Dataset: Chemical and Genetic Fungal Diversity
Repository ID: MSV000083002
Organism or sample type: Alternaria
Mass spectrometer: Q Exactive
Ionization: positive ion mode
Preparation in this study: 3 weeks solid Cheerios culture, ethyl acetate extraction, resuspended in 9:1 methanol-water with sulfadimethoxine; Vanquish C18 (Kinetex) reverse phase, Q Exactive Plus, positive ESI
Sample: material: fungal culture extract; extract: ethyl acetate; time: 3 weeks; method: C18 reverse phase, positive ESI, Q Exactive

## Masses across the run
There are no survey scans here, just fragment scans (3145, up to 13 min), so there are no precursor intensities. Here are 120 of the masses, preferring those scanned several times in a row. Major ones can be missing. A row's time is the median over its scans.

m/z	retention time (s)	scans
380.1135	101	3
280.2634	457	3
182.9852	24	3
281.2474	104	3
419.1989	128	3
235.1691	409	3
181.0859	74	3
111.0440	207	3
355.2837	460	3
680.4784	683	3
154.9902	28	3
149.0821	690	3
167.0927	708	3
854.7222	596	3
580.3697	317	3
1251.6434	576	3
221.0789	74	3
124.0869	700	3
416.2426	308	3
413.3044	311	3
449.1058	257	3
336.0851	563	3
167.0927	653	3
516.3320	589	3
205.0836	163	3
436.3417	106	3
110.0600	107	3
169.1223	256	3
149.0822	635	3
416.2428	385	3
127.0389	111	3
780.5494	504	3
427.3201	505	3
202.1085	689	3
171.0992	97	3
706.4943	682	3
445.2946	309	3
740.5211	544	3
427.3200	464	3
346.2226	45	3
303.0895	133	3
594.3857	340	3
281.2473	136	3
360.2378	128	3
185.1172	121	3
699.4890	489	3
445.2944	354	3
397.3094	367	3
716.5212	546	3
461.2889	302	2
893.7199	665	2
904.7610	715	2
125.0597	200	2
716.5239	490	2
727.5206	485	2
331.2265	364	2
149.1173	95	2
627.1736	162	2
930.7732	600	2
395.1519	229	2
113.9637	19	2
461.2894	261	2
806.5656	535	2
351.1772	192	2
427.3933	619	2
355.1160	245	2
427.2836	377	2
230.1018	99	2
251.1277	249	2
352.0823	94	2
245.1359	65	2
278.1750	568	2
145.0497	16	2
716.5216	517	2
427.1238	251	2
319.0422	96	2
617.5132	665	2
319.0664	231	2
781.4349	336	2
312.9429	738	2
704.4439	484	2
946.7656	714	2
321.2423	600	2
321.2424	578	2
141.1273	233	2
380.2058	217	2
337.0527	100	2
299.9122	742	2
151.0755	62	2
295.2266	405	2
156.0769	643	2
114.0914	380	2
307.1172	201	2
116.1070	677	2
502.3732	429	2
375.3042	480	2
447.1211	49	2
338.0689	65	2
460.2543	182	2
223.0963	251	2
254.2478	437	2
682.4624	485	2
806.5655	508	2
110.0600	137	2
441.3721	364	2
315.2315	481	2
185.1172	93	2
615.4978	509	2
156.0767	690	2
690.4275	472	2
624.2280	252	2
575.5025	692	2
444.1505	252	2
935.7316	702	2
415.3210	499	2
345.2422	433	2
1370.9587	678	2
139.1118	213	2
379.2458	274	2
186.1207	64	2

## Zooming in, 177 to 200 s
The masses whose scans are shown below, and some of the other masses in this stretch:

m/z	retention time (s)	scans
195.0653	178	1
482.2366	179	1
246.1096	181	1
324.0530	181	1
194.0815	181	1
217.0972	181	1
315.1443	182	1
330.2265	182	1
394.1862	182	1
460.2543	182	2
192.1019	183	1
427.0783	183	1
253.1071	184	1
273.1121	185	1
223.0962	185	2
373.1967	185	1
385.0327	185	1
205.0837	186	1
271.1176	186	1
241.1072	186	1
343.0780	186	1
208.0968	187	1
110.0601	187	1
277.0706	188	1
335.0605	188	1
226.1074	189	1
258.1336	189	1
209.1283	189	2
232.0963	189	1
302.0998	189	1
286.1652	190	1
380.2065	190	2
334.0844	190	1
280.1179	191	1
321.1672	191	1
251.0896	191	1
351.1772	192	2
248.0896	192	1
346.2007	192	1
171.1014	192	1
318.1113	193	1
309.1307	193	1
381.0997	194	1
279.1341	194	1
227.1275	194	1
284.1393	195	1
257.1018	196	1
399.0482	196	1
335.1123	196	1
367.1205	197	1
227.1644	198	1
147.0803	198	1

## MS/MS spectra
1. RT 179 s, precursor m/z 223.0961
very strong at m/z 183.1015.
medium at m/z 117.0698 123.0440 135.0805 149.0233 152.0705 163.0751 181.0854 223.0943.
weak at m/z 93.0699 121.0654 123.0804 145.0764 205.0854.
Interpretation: The ion is C12H15O4+. Confidence 1.00.
Fragment ions: 117.0698 = C9H9+ loss of C3H6O4 | 121.0654 = C8H9O+ loss of C4H6O3 | 123.0440 = C7H7O2+ loss of C5H8O2 | 123.0804 = C8H11O+ loss of C4H4O3 | 135.0805 = C9H11O+ loss of C3H4O3 | 149.0233 = C8H5O3+ loss of C4H10O | 163.0751 = C10H11O2+ loss of C2H4O2 | 181.0854 = C10H13O3+ loss of C2H2O | 223.0943 = precursor

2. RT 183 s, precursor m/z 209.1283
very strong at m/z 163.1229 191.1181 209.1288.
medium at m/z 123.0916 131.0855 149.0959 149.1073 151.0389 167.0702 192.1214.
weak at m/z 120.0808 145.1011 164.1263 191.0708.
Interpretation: The ion is C11H17N2O2+. Confidence 0.99.
Fragment ions: 123.0916 = C7H11N2+ loss of C4H6O2 | 131.0855 = C10H11+ loss of CH6N2O2 | 149.0959 = C10H13O+ loss of CH4N2O | 149.1073 = C9H13N2+ loss of C2H4O2 | 163.1229 = C10H15N2+ loss of CH2O2 | 191.1181 = C11H15N2O+ loss of H2O | 209.1288 = precursor

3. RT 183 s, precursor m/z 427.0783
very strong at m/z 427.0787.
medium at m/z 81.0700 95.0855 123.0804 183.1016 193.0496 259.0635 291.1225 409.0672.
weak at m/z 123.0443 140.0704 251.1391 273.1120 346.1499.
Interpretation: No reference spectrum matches. Formula: undetermined. Mass differences fit H2O to 409.0672. Low-mass fragments fit 140.0704 C7H10NO2+, 123.0804 C8H11O+, 123.0443 C7H7O2+, 95.0855 C7H11+, 81.0700 C6H9+.

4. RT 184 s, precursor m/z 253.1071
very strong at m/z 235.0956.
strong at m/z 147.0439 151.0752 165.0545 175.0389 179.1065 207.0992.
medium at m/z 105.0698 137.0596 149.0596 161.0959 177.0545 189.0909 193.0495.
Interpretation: C13H17O5+; most likely C13H16O5 as [M+H]+. No structure assigned. Confidence 0.87.
Fragment ions: 105.0698 = C8H9+ loss of C5H8O5 | 137.0596 = C8H9O2+ loss of C5H8O3 | 147.0439 = C9H7O2+ loss of C4H10O3 | 149.0596 = C9H9O2+ loss of C4H8O3 | 151.0752 = C9H11O2+ loss of C4H6O3 | 161.0959 = C11H13O+ loss of C2H4O4 | 165.0545 = C9H9O3+ loss of C4H8O2 | 175.0389 = C10H7O3+ | 177.0545 = C10H9O3+ loss of C3H8O2 | 179.1065 = C11H15O2+ loss of C2H2O3 | 189.0909 = C12H13O2+ loss of CH2O2 + H2O | 193.0495 = C10H9O4+ loss of C3H8O | 235.0956 = C13H15O4+ loss of H2O

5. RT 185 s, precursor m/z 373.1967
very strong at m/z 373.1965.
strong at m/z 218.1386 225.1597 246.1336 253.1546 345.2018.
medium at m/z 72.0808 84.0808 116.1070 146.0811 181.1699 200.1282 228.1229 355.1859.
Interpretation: C17H29N2O7+; most likely C17H28N2O7 as [M+H]+. No structure assigned. Confidence 0.83.
Fragment ions: 72.0808 = C4H10N+ | 84.0808 = C5H10N+ | 116.1070 = C6H14NO+ | 146.0811 = C6H12NO3+ | 181.1699 = C11H21N2+ loss of C6H8O7 | 200.1282 = C10H18NO3+ loss of C7H11NO4 | 218.1386 = C10H20NO4+ loss of C7H9NO3 | 225.1597 = C12H21N2O2+ loss of C5H8O5 | 228.1229 = C11H18NO4+ loss of C6H11NO3 | 246.1336 = C11H20NO5+ loss of C6H9NO2 | 253.1546 = C13H21N2O3+ loss of C4H8O4 | 345.2018 = C16H29N2O6+ loss of CO | 355.1859 = C17H27N2O6+ loss of H2O | 373.1965 = precursor

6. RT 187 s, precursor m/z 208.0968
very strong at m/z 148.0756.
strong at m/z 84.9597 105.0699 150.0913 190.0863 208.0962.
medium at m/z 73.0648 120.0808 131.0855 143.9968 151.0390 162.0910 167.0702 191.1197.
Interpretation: The ion is C11H14NO3+. Confidence 1.00.
Fragment ions: 73.0648 = C4H9O+ loss of C7H5NO2 | 105.0699 = C8H9+ loss of C3H5NO3 | 120.0808 = C8H10N+ loss of C3H4O3 | 131.0855 = C10H11+ loss of CH3NO3 | 148.0756 = C9H10NO+ loss of C2H4O2 | 150.0913 = C9H12NO+ loss of C2H2O2 | 151.0390 = C8H7O3+ loss of C3H7N | 162.0910 = C10H12NO+ loss of CH2O2 | 167.0702 = C9H11O3+ loss of C2H3N | 190.0863 = C11H12NO2+ loss of H2O | 208.0962 = precursor

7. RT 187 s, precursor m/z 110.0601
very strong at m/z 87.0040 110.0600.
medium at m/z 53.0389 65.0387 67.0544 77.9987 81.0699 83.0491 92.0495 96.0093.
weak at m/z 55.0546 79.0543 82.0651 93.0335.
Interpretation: C6H8NO+; most likely C6H7NO as [M+H]+. No structure assigned.

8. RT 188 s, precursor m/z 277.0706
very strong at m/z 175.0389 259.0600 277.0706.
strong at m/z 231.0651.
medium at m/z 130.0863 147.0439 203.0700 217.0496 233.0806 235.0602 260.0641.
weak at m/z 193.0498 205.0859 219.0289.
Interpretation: C14H13O6+; most likely C14H12O6 as [M+H]+. No structure assigned. Confidence 0.97.
Fragment ions: 147.0439 = C9H7O2+ loss of C5H6O4 | 175.0389 = C10H7O3+ loss of C4H6O3 | 203.0700 = C12H11O3+ loss of C2H2O3 | 205.0859 = C12H13O3+ loss of C2O3 | 217.0496 = C12H9O4+ loss of C2H4O2 | 219.0289 = C11H7O5+ loss of C3H6O | 231.0651 = C13H11O4+ loss of CH2O2 | 233.0806 = C13H13O4+ loss of CO2 | 235.0602 = C12H11O5+ loss of C2H2O | 259.0600 = C14H11O5+ loss of H2O | 277.0706 = precursor

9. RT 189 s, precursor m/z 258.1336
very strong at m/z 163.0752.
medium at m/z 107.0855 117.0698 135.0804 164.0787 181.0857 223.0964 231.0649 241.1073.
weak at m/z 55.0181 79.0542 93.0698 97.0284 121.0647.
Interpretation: C12H20NO5+; most likely C12H16O5 as [M+NH4]+. No structure assigned. Confidence 0.99.
Fragment ions: 97.0284 = C5H5O2+ loss of C7H15NO3 | 107.0855 = C8H11+ loss of C4H9NO5 | 117.0698 = C9H9+ | 121.0647 = C8H9O+ loss of C4H11NO4 | 135.0804 = C9H11O+ loss of C3H9NO4 | 163.0752 = C10H11O2+ | 181.0857 = C10H13O3+ loss of C2H7NO2 | 223.0964 = C12H15O4+ loss of H2O + NH3 | 241.1073 = C12H17O5+ loss of NH3

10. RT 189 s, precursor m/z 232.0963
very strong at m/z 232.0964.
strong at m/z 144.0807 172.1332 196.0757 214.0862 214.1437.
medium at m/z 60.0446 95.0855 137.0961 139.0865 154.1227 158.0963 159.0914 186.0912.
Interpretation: C13H14NO3+; most likely C13H13NO3 as [M+H]+. No structure assigned. Confidence 0.85.
Ranked candidates for C13H13NO3 [M+H]+: 5-(1H-indol-3-yl)-2-oxopentanoic acid, O=C(O)C(=O)CCCc1c[nH]c2ccccc12 (0.20) | none of these (0.80)
Fragment ions: 60.0446 = C2H6NO+ loss of C11H8O2 | 95.0855 = C7H11+ loss of C6H3NO3 | 144.0807 = C10H10N+ loss of C3H4O3 | 158.0963 = C11H12N+ loss of C2H2O3 | 186.0912 = C12H12NO+ loss of CH2O2 | 196.0757 = C13H10NO+ loss of 2 H2O | 214.0862 = C13H12NO2+ loss of H2O | 232.0964 = precursor

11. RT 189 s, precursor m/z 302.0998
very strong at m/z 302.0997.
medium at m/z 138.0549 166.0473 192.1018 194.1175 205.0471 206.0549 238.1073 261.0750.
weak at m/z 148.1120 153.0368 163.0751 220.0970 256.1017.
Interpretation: C14H17NNaO5+; most likely C14H17NO5 as [M+Na]+. No structure assigned. Confidence 0.80.
Fragment ions: 138.0549 = C7H8NO2+ loss of C7H9NaO3 | 148.1120 = C10H14N+ loss of C4H3NaO5 | 163.0751 = C10H11O2+ loss of C4H6NNaO3 | 166.0473 = C6H9NNaO3+ loss of C8H8O2 | 192.1018 = C11H14NO2+ loss of C3H3NaO3 | 194.1175 = C11H16NO2+ loss of C3HNaO3 | 205.0471 = C9H10NaO4+ loss of C5H7NO | 206.0549 = C9H11NaO4+• | 220.0970 = C12H14NO3+ loss of C2H3NaO2 | 238.1073 = C12H16NO4+ loss of C2HNaO | 261.0750 = C14H13O5+ | 302.0997 = precursor

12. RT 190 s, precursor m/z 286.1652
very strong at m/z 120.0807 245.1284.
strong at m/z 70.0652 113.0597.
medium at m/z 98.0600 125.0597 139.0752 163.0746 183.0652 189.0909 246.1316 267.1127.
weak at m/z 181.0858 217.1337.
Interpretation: Tentative composition C14H24NO5+. A better scan would help confirm this. Confidence 0.74.
Fragment ions: 70.0652 = C4H8N+ | 98.0600 = C5H8NO+ loss of C9H16O4 | 113.0597 = C6H9O2+ loss of C8H15NO3 | 120.0807 = C8H10N+ loss of C6H14O5 | 125.0597 = C7H9O2+ loss of C7H15NO3 | 139.0752 = C8H11O2+ loss of C6H13NO3 | 181.0858 = C10H13O3+ loss of C4H11NO2 | 183.0652 = C9H11O4+ loss of C5H13NO | 189.0909 = C12H13O2+

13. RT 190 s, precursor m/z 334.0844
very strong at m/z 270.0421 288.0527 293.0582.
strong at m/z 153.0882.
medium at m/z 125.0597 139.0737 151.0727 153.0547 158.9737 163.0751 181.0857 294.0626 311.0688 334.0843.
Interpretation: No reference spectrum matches. Formula: undetermined. Low-mass fragments fit 153.0547 C8H9O3+, 125.0597 C7H9O2+.

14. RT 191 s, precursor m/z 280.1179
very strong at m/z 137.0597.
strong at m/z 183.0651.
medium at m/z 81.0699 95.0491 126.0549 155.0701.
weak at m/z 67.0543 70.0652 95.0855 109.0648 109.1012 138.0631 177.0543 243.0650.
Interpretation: Elutes with scan 11, and the two masses fit one molecule, C14H17NO5, as [M+Na]+ there and [M+H]+ here. So this ion is probably C14H18NO5+.
Fragment ions: 81.0699 = C6H9+ loss of C8H9NO5 | 95.0491 = C6H7O+ loss of C8H11NO4 | 95.0855 = C7H11+ loss of C7H7NO5 | 109.0648 = C7H9O+ loss of C7H9NO4 | 126.0549 = C6H8NO2+ loss of C8H10O3 | 137.0597 = C8H9O2+ loss of C6H9NO3 | 155.0701 = C8H11O3+ loss of C6H7NO2 | 183.0651 = C9H11O4+ loss of C5H7NO

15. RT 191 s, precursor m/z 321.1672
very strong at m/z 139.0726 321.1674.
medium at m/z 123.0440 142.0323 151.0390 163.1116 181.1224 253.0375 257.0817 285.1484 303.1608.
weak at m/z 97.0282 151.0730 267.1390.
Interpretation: Tentative composition C16H26NaO5+. Confidence 0.82.
Fragment ions: 97.0282 = C5H5O2+ | 123.0440 = C7H7O2+ loss of C9H19NaO3 | 139.0726 = C6H12NaO2+ loss of C10H14O3 | 151.0390 = C8H7O3+ | 151.0730 = C7H12NaO2+ loss of C9H14O3 | 163.1116 = C11H15O+ loss of C5H11NaO4 | 181.1224 = C11H17O2+ loss of C5H9NaO3 | 321.1674 = precursor

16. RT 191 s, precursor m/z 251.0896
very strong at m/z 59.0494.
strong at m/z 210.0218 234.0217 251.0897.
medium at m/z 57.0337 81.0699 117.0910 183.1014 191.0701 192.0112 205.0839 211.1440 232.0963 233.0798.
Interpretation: Tentative composition C11H16NaO5+. Another ion of the same compound would help confirm this. Confidence 0.85.
Fragment ions: 57.0337 = C3H5O+ loss of C8H11NaO4 | 59.0494 = C3H7O+ loss of C8H9NaO4 | 81.0699 = C6H9+ loss of C5H7NaO5 | 117.0910 = C6H13O2+ loss of C5H3NaO3 | 183.1014 = C10H15O3+ loss of CHNaO2 | 191.0701 = C11H11O3+ | 205.0839 = C10H14NaO3+ loss of CH2O2 | 251.0897 = precursor

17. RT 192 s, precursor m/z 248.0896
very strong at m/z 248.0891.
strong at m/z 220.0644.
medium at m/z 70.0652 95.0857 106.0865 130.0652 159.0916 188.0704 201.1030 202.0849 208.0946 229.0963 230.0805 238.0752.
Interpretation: The ion is C11H15NNaO4+. Another ion of the same compound would help confirm this.

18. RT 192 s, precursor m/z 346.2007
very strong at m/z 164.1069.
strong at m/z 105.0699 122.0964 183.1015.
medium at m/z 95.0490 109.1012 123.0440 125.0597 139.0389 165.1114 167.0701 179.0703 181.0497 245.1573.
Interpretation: Tentative composition C20H28NO4+. Confidence 0.78.
Fragment ions: 95.0490 = C6H7O+ | 105.0699 = C8H9+ | 109.1012 = C8H13+ | 122.0964 = C8H12N+ | 123.0440 = C7H7O2+ | 125.0597 = C7H9O2+ | 139.0389 = C7H7O3+ | 164.1069 = C10H14NO+ loss of C10H14O3 | 167.0701 = C9H11O3+ loss of C11H17NO | 179.0703 = C10H11O3+ loss of C10H17NO | 181.0497 = C9H9O4+ loss of C11H19N | 183.1015 = C10H15O3+ loss of C10H13NO

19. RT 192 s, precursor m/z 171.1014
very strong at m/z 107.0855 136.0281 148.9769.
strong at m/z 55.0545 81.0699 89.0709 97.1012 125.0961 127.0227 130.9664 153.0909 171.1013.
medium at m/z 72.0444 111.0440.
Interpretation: C9H15O3+; most likely C9H14O3 as [M+H]+. No structure assigned. Confidence 0.80.
Fragment ions: 55.0545 = C4H7+ loss of C5H8O3 | 81.0699 = C6H9+ loss of C3H6O3 | 97.1012 = C7H13+ loss of C2H2O3 | 107.0855 = C8H11+ loss of CH2O2 + H2O | 111.0440 = C6H7O2+ loss of C3H8O | 125.0961 = C8H13O+ loss of CH2O2 | 153.0909 = C9H13O2+ loss of H2O | 171.1013 = precursor

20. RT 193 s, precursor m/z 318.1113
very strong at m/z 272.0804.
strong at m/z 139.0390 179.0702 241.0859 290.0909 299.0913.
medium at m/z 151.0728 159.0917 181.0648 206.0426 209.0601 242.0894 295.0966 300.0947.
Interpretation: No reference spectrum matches. Formula: undetermined. Low-mass fragments fit 159.0917 C10H11N2+, 139.0390 C7H7O3+. Possible markers: 159.0917 (tryptophan immonium).

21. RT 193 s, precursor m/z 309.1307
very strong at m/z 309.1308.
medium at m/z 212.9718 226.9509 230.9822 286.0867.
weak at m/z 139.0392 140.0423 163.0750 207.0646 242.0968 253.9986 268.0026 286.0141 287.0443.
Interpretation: Tentative composition C14H22NaO6+. A better scan would help confirm this.

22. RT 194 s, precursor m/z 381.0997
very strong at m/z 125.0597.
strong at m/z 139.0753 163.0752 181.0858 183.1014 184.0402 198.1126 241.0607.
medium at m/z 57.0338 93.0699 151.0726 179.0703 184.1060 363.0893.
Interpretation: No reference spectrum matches. Candidate ion formulas, none certain: C20H18N2O4P+ 0.78; C21H18ClN2O3+ 0.19. The first would be C20H17N2O4P as [M+H]+. Assuming C20H18N2O4P+: peaks explained: 363.0893 C20H16N2O3P+, 93.0699 C7H9+, 57.0338 C3H5O+.

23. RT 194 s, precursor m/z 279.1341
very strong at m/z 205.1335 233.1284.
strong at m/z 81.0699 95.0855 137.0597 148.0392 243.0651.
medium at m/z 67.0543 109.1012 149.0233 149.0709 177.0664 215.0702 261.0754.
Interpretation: Tentative composition C14H19N2O4+. Confidence 0.69.
Fragment ions: 67.0543 = C5H7+ | 81.0699 = C6H9+ loss of C8H10N2O4 | 95.0855 = C7H11+ loss of C7H8N2O4 | 109.1012 = C8H13+ loss of C6H6N2O4 | 137.0597 = C8H9O2+ loss of C6H10N2O2 | 148.0392 = C8H6NO2+ loss of C6H13NO2 | 149.0233 = C8H5O3+ loss of C6H14N2O | 149.0709 = C8H9N2O+ loss of C6H10O3 | 177.0664 = C9H9N2O2+ loss of C5H10O2 | 205.1335 = C12H17N2O+ loss of C2H2O3 | 215.0702 = C13H11O3+ | 233.1284 = C13H17N2O2+ loss of CH2O2

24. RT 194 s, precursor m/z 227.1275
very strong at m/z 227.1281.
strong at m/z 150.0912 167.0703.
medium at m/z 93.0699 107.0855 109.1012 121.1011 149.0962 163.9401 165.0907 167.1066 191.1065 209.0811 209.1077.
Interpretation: The ion is C12H19O4+. Confidence 0.98.
Fragment ions: 93.0699 = C7H9+ loss of C5H10O4 | 107.0855 = C8H11+ loss of C4H8O4 | 109.1012 = C8H13+ loss of C4H6O4 | 121.1011 = C9H13+ loss of C3H6O4 | 149.0962 = C10H13O+ loss of C2H6O3 | 165.0907 = C10H13O2+ loss of C2H6O2 | 167.0703 = C9H11O3+ loss of C3H8O | 167.1066 = C10H15O2+ loss of C2H4O2 | 191.1065 = C12H15O2+ loss of 2 H2O | 227.1281 = precursor

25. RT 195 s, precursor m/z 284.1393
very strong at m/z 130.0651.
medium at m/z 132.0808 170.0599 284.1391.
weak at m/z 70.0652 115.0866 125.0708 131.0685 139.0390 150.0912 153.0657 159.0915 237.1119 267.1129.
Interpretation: Level 2: cyclo(L-Trp-L-Pro) | C16H17N3O2 | [M+H]+ | O=C1NC(Cc2c[nH]c3ccccc23)C(=O)N2CCCC12. Compound class: Organic acids and derivatives > Carboxylic acids and derivatives.
Fragment ions: 115.0866 = C5H11N2O+ loss of C11H7NO | 125.0708 = C6H9N2O+ loss of C10H9NO | 130.0651 = C9H8N+ indolylmethyl (quinolinium) | 132.0808 = C9H10N+ (piece *Cc1c[nH]c2ccccc12) | 153.0657 = C7H9N2O2+ (piece *C1NC(=O)C2CCCN2C1=O) | 159.0915 = C10H11N2+ tryptophan immonium | 170.0599 = C11H8NO+ loss of C5H10N2O | 284.1391 = precursor

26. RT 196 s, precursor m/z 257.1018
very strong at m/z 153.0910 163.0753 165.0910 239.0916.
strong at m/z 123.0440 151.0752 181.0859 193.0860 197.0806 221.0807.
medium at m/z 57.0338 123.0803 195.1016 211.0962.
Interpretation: C12H17O6+; most likely C12H16O6 as [M+H]+. No structure assigned. Confidence 0.88.
Fragment ions: 57.0338 = C3H5O+ | 123.0440 = C7H7O2+ loss of C5H10O4 | 123.0803 = C8H11O+ loss of C4H6O5 | 151.0752 = C9H11O2+ loss of C3H6O4 | 153.0910 = C9H13O2+ loss of C3H4O4 | 163.0753 = C10H11O2+ loss of C2H6O4 | 165.0910 = C10H13O2+ loss of C2H4O4 | 181.0859 = C10H13O3+ loss of C2H4O3 | 193.0860 = C11H13O3+ loss of CH2O2 + H2O | 195.1016 = C11H15O3+ loss of CH2O3 | 197.0806 = C10H13O4+ loss of C2H4O2 | 211.0962 = C11H15O4+ loss of CH2O2 | 221.0807 = C12H13O4+ loss of 2 H2O | 239.0916 = C12H15O5+ loss of H2O

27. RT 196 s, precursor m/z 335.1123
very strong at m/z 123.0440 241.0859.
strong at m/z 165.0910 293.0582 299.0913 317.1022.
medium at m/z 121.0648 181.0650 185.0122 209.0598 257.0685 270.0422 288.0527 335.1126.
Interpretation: Tentative composition C17H19O7+. Confidence 0.53.
Fragment ions: 121.0648 = C8H9O+ | 123.0440 = C7H7O2+ | 165.0910 = C10H13O2+ loss of C7H6O5 | 181.0650 = C13H9O+ loss of C4H10O6 | 209.0598 = C14H9O2+ | 241.0859 = C15H13O3+ loss of C2H6O4 | 299.0913 = C17H15O5+ loss of 2 H2O | 317.1022 = C17H17O6+ loss of H2O | 335.1126 = precursor

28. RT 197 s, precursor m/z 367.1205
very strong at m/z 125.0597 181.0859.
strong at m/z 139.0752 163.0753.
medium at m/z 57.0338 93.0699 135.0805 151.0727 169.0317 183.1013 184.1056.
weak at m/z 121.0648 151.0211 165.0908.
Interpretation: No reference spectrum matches. Candidate ion formulas, none certain: C18H23O6S+ 0.49. Low-mass fragments fit 135.0805 C9H11O+, 125.0597 C7H9O2+, 93.0699 C7H9+, 57.0338 C3H5O+.

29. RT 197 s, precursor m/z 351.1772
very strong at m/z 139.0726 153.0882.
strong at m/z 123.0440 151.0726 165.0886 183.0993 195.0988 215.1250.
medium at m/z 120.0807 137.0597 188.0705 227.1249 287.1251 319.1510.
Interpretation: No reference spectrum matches. Candidate ion formulas, none certain: C17H28NaO6+ 0.11. Low-mass fragments fit 123.0440 C7H7O2+, 120.0807 C8H10N+.

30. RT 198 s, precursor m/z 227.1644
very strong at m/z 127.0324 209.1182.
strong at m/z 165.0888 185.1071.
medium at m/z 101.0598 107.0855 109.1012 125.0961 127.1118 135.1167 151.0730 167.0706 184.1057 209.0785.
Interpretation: Tentative composition C13H23O3+. Some main peaks are unassigned, so the spectrum may be mixed.

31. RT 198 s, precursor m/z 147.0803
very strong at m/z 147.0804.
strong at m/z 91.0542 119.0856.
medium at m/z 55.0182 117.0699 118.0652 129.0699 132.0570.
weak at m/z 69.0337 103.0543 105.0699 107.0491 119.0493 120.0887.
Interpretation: The ion is C10H11O+. Confidence 1.00.
Fragment ions: 55.0182 = C3H3O+ loss of C7H8 | 69.0337 = C4H5O+ loss of C6H6 | 91.0542 = C7H7+ loss of C3H4O | 103.0543 = C8H7+ loss of C2H4O | 105.0699 = C8H9+ loss of C2H2O | 107.0491 = C7H7O+ loss of C3H4 | 117.0699 = C9H9+ loss of CH2O | 119.0493 = C8H7O+ loss of C2H4 | 119.0856 = C9H11+ loss of CO | 129.0699 = C10H9+ loss of H2O | 132.0570 = C9H8O+• | 147.0804 = precursor

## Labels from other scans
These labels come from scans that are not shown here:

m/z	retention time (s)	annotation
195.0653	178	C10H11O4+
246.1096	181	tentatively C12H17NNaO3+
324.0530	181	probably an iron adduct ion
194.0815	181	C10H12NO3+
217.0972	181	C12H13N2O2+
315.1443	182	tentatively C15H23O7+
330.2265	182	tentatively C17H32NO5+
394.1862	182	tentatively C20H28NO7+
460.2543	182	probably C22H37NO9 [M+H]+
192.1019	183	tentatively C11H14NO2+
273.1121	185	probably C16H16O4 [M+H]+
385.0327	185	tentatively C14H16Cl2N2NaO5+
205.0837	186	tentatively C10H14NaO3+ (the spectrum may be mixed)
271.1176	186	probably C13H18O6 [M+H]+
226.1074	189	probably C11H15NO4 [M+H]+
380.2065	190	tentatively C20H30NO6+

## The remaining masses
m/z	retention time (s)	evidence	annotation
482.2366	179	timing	probably [M+Na]+ of the molecule that gives 460.2543 (C22H37NO9)
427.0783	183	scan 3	unlabelled
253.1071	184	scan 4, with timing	probably [M+H-H2O]+ of the molecule that gives 271.1176 (C13H18O6)
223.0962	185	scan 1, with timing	probably [M+H-H2O]+ of the molecule that gives 258.1336 (C12H16O5)
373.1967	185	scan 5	probably C17H28N2O7 [M+H]+
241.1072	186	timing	probably [M+H]+ of the molecule that gives 258.1336 (C12H16O5)
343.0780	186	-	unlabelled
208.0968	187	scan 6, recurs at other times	C11H14NO3+ (perhaps background, or a peak's tail)
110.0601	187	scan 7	probably C6H7NO [M+H]+
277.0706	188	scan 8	probably C14H12O6 [M+H]+
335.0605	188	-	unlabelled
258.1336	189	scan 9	probably C12H16O5 [M+NH4]+
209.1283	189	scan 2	C11H17N2O2+
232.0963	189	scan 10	probably C13H13NO3 [M+H]+
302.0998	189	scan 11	probably C14H17NO5 [M+Na]+
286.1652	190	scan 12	tentatively C14H24NO5+
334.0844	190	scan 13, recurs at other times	unlabelled (perhaps background, or a peak's tail)
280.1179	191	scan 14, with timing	probably [M+H]+ of the molecule that gives 302.0998 (C14H17NO5)
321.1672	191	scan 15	tentatively C16H26NaO5+
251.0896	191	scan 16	tentatively C11H16NaO5+
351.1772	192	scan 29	unlabelled
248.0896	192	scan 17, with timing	probably [M+Na]+ of the molecule that gives 226.1074 (C11H15NO4)
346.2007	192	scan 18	tentatively C20H28NO4+
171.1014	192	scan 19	probably C9H14O3 [M+H]+
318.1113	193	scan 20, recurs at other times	unlabelled (perhaps background, or a peak's tail)
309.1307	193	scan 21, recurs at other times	tentatively C14H22NaO6+ (perhaps background, or a peak's tail)
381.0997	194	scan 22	unlabelled
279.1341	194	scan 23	tentatively C14H19N2O4+
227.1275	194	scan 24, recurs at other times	C12H19O4+ (perhaps background, or a peak's tail)
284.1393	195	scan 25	putatively cyclo(L-Trp-L-Pro), C16H17N3O2 [M+H]+
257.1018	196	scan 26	probably C12H16O6 [M+H]+
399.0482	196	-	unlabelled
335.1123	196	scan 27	tentatively C17H19O7+
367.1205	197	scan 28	unlabelled
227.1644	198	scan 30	tentatively C13H23O3+ (the spectrum may be mixed)
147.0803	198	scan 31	C10H11O+

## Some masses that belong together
- At 182 s, 2 masses probably come from one molecule, C22H37NO9: 460.2543 [M+H]+ and 482.2366 [M+Na]+.
- At 186 s, 2 masses probably come from one molecule, C13H18O6: 271.1176 [M+H]+ and 253.1071 [M+H-H2O]+.
- At 189 s, 2 masses probably come from one molecule, C11H15NO4: 226.1074 [M+H]+ and 248.0896 [M+Na]+.
- At 189 s, 3 masses probably come from one molecule, C12H16O5: 258.1336 [M+NH4]+, 241.1072 [M+H]+ and 223.0962 [M+H-H2O]+.
- At 189 s, 2 masses probably come from one molecule, C14H17NO5: 302.0998 [M+Na]+ and 280.1179 [M+H]+.